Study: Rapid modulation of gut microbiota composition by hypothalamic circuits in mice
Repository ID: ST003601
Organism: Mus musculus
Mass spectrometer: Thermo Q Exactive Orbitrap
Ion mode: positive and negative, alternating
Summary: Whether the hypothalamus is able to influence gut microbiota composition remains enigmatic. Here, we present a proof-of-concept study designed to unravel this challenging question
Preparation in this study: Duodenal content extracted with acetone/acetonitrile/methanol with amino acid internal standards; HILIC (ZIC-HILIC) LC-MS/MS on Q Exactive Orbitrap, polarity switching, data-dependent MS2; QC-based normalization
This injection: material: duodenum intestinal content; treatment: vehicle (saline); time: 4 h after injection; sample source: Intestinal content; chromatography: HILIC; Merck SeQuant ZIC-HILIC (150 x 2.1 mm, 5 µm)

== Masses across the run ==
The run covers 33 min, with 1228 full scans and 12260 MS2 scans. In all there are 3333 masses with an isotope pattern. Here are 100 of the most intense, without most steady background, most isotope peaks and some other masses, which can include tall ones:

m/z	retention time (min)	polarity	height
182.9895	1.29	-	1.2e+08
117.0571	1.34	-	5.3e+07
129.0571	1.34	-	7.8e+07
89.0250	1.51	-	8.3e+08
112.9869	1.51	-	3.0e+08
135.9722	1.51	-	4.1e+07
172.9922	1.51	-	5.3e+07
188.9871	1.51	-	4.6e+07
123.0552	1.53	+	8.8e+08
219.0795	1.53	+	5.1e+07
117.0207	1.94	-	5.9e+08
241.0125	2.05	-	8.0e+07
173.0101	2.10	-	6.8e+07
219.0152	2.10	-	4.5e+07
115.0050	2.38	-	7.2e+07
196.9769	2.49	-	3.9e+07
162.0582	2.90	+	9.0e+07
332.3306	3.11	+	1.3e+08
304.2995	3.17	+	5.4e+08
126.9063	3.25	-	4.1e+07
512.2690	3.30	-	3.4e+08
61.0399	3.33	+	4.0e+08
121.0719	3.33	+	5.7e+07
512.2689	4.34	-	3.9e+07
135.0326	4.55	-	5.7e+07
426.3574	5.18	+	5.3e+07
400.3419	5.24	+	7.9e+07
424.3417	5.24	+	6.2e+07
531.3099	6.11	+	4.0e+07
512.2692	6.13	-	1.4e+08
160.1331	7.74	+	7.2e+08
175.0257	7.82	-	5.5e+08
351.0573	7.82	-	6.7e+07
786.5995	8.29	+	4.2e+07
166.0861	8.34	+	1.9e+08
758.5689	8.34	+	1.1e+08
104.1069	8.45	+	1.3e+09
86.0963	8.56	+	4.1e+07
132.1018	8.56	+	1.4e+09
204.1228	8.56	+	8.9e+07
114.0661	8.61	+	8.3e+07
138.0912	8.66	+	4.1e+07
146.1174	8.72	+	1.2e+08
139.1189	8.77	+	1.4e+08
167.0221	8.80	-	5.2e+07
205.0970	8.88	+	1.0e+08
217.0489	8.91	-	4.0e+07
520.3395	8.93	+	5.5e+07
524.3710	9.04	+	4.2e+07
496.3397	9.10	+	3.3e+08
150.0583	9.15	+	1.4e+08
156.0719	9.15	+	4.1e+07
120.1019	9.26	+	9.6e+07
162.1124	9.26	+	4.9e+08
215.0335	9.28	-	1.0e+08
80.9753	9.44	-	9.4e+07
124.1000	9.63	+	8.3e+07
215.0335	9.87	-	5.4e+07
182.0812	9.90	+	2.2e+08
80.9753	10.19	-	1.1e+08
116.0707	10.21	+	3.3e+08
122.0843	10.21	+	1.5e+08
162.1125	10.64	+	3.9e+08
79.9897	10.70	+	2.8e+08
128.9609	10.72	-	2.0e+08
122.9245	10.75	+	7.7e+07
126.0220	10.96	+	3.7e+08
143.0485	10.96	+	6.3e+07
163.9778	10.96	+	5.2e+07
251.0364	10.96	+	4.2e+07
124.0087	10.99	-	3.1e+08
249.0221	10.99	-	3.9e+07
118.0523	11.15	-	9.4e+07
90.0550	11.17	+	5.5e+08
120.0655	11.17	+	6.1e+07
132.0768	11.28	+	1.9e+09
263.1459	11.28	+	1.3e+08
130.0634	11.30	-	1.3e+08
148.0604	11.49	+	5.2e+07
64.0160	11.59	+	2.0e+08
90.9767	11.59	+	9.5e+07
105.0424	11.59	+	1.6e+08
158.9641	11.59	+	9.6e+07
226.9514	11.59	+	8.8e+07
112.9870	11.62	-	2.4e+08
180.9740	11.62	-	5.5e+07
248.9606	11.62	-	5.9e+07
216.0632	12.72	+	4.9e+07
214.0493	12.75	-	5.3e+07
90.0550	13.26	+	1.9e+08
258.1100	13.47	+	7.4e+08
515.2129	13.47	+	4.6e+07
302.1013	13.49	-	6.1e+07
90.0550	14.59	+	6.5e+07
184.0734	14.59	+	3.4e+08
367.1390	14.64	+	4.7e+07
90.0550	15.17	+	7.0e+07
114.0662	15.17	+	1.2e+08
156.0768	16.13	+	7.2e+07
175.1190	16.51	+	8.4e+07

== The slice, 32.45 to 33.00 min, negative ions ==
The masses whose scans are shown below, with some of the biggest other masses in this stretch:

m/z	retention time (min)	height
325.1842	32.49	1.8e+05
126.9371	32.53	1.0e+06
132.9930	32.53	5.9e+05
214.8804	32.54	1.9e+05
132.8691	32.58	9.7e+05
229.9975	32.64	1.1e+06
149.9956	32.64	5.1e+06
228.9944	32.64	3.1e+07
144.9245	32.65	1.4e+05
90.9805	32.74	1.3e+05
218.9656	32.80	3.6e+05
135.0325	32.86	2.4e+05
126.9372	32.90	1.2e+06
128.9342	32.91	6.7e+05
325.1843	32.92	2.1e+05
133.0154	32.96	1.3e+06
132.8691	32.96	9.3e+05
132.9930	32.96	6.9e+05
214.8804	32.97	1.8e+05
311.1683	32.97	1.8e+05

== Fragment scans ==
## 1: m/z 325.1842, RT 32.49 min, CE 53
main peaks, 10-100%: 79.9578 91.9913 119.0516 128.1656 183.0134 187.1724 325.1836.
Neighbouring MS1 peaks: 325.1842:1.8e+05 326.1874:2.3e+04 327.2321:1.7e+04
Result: Tentative composition C18H29O3S-. This scan alone may not settle the call.

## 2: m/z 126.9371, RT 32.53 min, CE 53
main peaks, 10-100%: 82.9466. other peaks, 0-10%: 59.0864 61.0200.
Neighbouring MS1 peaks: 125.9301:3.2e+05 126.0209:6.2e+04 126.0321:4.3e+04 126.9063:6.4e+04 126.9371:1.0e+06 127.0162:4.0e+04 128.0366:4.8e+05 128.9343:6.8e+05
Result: Reads as inorganic or metal-containing ion. This scan alone may not settle the call.

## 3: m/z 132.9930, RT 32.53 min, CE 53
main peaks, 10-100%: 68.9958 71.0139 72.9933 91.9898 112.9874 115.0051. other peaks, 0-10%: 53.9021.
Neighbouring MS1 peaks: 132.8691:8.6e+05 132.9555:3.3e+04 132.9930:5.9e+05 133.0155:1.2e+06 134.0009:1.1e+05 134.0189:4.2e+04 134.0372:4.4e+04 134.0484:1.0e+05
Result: By mass alone: 71.0139 C3H3O2-. The spectrum may be mixed.

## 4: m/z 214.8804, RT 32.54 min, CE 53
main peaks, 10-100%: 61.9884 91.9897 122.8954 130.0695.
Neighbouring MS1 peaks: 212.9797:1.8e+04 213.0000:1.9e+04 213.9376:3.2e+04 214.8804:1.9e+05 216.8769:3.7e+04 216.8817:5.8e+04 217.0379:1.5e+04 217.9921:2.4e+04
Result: Reads as inorganic or metal-containing ion. This scan alone may not settle the call.

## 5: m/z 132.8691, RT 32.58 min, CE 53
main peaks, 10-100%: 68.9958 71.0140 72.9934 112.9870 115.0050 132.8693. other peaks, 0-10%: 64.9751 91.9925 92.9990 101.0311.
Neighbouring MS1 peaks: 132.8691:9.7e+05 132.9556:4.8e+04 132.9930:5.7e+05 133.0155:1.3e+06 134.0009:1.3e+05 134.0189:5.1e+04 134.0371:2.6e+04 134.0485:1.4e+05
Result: Unassigned. The spectrum may be mixed.

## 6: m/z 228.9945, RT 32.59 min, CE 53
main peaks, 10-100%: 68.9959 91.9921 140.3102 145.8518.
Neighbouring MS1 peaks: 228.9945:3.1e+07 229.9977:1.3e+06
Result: Ion formula C4H3F6O4-; adduct and structure open. Likely class: Organooxygen compounds. This scan alone may not settle the call.
Peaks:
- 68.9959 CF3-

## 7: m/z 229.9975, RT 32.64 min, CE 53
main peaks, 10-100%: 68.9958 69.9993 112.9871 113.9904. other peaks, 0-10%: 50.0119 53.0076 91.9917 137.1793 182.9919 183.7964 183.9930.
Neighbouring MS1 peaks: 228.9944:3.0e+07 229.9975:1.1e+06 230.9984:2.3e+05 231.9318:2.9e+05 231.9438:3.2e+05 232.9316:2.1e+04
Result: Ion formula C4H3F6O4-; adduct and structure open. The selected precursor is its M+1 isotope peak.

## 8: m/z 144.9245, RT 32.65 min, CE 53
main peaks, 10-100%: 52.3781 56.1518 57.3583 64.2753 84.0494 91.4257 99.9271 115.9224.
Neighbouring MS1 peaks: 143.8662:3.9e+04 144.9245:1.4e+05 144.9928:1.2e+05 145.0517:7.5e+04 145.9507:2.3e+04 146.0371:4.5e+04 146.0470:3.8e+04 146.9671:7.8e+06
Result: Reads as inorganic or metal-containing ion. This scan alone may not settle the call. The spectrum may be mixed.

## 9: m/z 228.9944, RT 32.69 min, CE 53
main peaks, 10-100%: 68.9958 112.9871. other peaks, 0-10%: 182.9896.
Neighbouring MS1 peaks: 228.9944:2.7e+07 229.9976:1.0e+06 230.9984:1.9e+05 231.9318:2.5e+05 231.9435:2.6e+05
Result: Tentative composition C4H3F6O4-.
Peaks:
- 182.9896 C3HF6O2- (loss of CH2O2)
- 68.9958 CF3-

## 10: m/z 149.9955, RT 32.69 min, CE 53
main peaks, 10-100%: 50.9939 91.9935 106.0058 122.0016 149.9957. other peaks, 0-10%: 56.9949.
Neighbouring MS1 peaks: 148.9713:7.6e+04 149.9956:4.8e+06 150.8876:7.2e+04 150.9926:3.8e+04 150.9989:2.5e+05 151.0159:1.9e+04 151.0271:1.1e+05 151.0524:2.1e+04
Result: Mass differences fit CO to 122.0016, CO2 to 106.0058.

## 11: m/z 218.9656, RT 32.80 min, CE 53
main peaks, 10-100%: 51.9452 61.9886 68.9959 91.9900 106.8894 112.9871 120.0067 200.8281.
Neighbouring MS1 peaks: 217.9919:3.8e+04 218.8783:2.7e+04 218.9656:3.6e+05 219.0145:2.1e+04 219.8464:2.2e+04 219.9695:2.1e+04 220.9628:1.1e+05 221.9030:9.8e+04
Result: Tentative composition C3H2ClF6O2-. This scan alone may not settle the call.

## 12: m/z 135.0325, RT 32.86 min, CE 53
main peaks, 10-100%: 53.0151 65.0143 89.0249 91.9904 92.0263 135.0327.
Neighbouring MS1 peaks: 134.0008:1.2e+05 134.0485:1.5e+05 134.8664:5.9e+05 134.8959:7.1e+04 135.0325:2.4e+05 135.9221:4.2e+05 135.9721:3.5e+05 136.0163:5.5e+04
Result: Mass differences fit HNCO to 92.0263. The spectrum may be mixed.

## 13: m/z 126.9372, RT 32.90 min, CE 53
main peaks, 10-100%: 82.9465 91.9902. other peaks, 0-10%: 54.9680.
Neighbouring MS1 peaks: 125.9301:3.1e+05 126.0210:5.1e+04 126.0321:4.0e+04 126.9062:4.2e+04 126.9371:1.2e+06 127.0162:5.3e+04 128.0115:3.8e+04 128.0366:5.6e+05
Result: Reads as inorganic or metal-containing ion. This scan alone may not settle the call.

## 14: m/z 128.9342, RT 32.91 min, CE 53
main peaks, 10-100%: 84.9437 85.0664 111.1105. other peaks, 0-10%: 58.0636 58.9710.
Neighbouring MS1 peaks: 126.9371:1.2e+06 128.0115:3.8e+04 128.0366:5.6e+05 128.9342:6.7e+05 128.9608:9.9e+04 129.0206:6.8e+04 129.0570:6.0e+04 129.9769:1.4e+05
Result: Mass differences fit CO2 to 84.9437.

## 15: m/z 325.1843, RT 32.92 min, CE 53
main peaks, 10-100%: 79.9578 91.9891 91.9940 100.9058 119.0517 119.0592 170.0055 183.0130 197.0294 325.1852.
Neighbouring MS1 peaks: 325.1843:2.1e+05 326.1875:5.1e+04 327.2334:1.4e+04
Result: Ion C18H29O3S-, likely [M-H]- of C18H30O3S; structure open. This scan alone may not settle the call.
Peaks:
- 325.1852 C18H29O3S- precursor
- 183.0130 C8H7O3S-
- 170.0055 C7H6O3S-•
Possible structures for C18H30O3S [M-H]- (probability):
- 4-dodecan-3-ylbenzenesulfonic acid, CCCCCCCCCC(CC)c1ccc(S(=O)(=O)O)cc1, p=25%
- 4-dodecan-5-ylbenzenesulfonic acid, CCCCCCCC(CCCC)c1ccc(S(=O)(=O)O)cc1, p=3%
- 2-dodecylbenzenesulfonic acid, CCCCCCCCCCCCc1ccccc1S(=O)(=O)O, p=3%
- something else, p=69%

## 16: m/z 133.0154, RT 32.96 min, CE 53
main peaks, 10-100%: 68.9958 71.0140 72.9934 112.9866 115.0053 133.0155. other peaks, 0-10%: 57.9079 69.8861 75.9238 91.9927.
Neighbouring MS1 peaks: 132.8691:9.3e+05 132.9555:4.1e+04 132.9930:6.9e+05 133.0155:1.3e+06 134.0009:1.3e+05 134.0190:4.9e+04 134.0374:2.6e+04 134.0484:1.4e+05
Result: Mass differences fit H2O to 115.0053. By mass alone: 72.9934 C2HO3-, 71.0140 C3H3O2-. The spectrum may be mixed.

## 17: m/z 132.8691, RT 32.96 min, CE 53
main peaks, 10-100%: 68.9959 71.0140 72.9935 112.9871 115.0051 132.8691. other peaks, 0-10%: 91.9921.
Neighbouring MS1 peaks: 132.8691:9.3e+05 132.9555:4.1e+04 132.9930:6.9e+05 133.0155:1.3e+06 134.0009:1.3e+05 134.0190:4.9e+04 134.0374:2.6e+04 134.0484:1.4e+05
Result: Unassigned. The spectrum may be mixed.

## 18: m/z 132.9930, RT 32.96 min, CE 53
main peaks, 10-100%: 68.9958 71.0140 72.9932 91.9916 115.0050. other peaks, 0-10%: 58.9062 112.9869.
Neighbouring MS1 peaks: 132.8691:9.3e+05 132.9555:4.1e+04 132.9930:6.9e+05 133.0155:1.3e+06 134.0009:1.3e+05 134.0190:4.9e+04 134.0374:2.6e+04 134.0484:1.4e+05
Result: By mass alone: 71.0140 C3H3O2-. The spectrum may be mixed.

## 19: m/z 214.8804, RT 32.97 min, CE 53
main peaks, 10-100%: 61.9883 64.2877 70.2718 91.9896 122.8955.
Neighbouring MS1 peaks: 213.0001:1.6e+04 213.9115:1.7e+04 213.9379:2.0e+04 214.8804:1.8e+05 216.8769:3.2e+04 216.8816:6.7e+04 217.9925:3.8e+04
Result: Reads as inorganic or metal-containing ion. This scan alone may not settle the call.

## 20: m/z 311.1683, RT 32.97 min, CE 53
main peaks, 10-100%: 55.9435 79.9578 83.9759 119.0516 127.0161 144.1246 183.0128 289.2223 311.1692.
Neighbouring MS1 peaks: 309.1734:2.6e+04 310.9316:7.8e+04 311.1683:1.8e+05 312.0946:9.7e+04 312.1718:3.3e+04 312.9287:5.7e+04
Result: Ion formula C17H27O3S-; adduct and structure open. This scan alone may not settle the call.

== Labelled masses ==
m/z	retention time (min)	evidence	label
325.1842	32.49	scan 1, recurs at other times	tentatively C18H29O3S- (perhaps background, or a peak's tail)
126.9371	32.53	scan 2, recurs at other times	probably an inorganic or metal-containing ion (perhaps background, or a peak's tail)
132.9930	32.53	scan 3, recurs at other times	unknown (perhaps background, or a peak's tail)
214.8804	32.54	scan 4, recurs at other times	probably an inorganic or metal-containing ion (perhaps background, or a peak's tail)
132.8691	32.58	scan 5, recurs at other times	unknown (perhaps background, or a peak's tail)
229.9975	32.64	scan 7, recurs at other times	perhaps an isotope peak of C4H3F6O4- (perhaps background, or a peak's tail)
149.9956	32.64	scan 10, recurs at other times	unknown (perhaps background, or a peak's tail)
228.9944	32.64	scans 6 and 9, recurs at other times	probably C4H3F6O4- (perhaps background, or a peak's tail)
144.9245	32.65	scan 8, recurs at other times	probably an inorganic or metal-containing ion (perhaps background, or a peak's tail)
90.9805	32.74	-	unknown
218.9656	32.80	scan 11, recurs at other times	tentatively C3H2ClF6O2- (perhaps background, or a peak's tail)
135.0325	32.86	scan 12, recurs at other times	unknown (perhaps background, or a peak's tail)
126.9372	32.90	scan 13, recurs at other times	probably an inorganic or metal-containing ion (perhaps background, or a peak's tail)
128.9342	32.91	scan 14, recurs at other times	unknown (perhaps background, or a peak's tail)
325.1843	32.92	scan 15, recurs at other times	probably C18H30O3S [M-H]- (perhaps background, or a peak's tail)
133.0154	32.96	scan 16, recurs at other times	unknown (perhaps background, or a peak's tail)
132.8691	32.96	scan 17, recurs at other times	unknown (perhaps background, or a peak's tail)
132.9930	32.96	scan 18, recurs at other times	unknown (perhaps background, or a peak's tail)
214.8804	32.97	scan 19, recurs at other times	probably an inorganic or metal-containing ion (perhaps background, or a peak's tail)
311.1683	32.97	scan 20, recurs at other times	probably C17H27O3S- (perhaps background, or a peak's tail)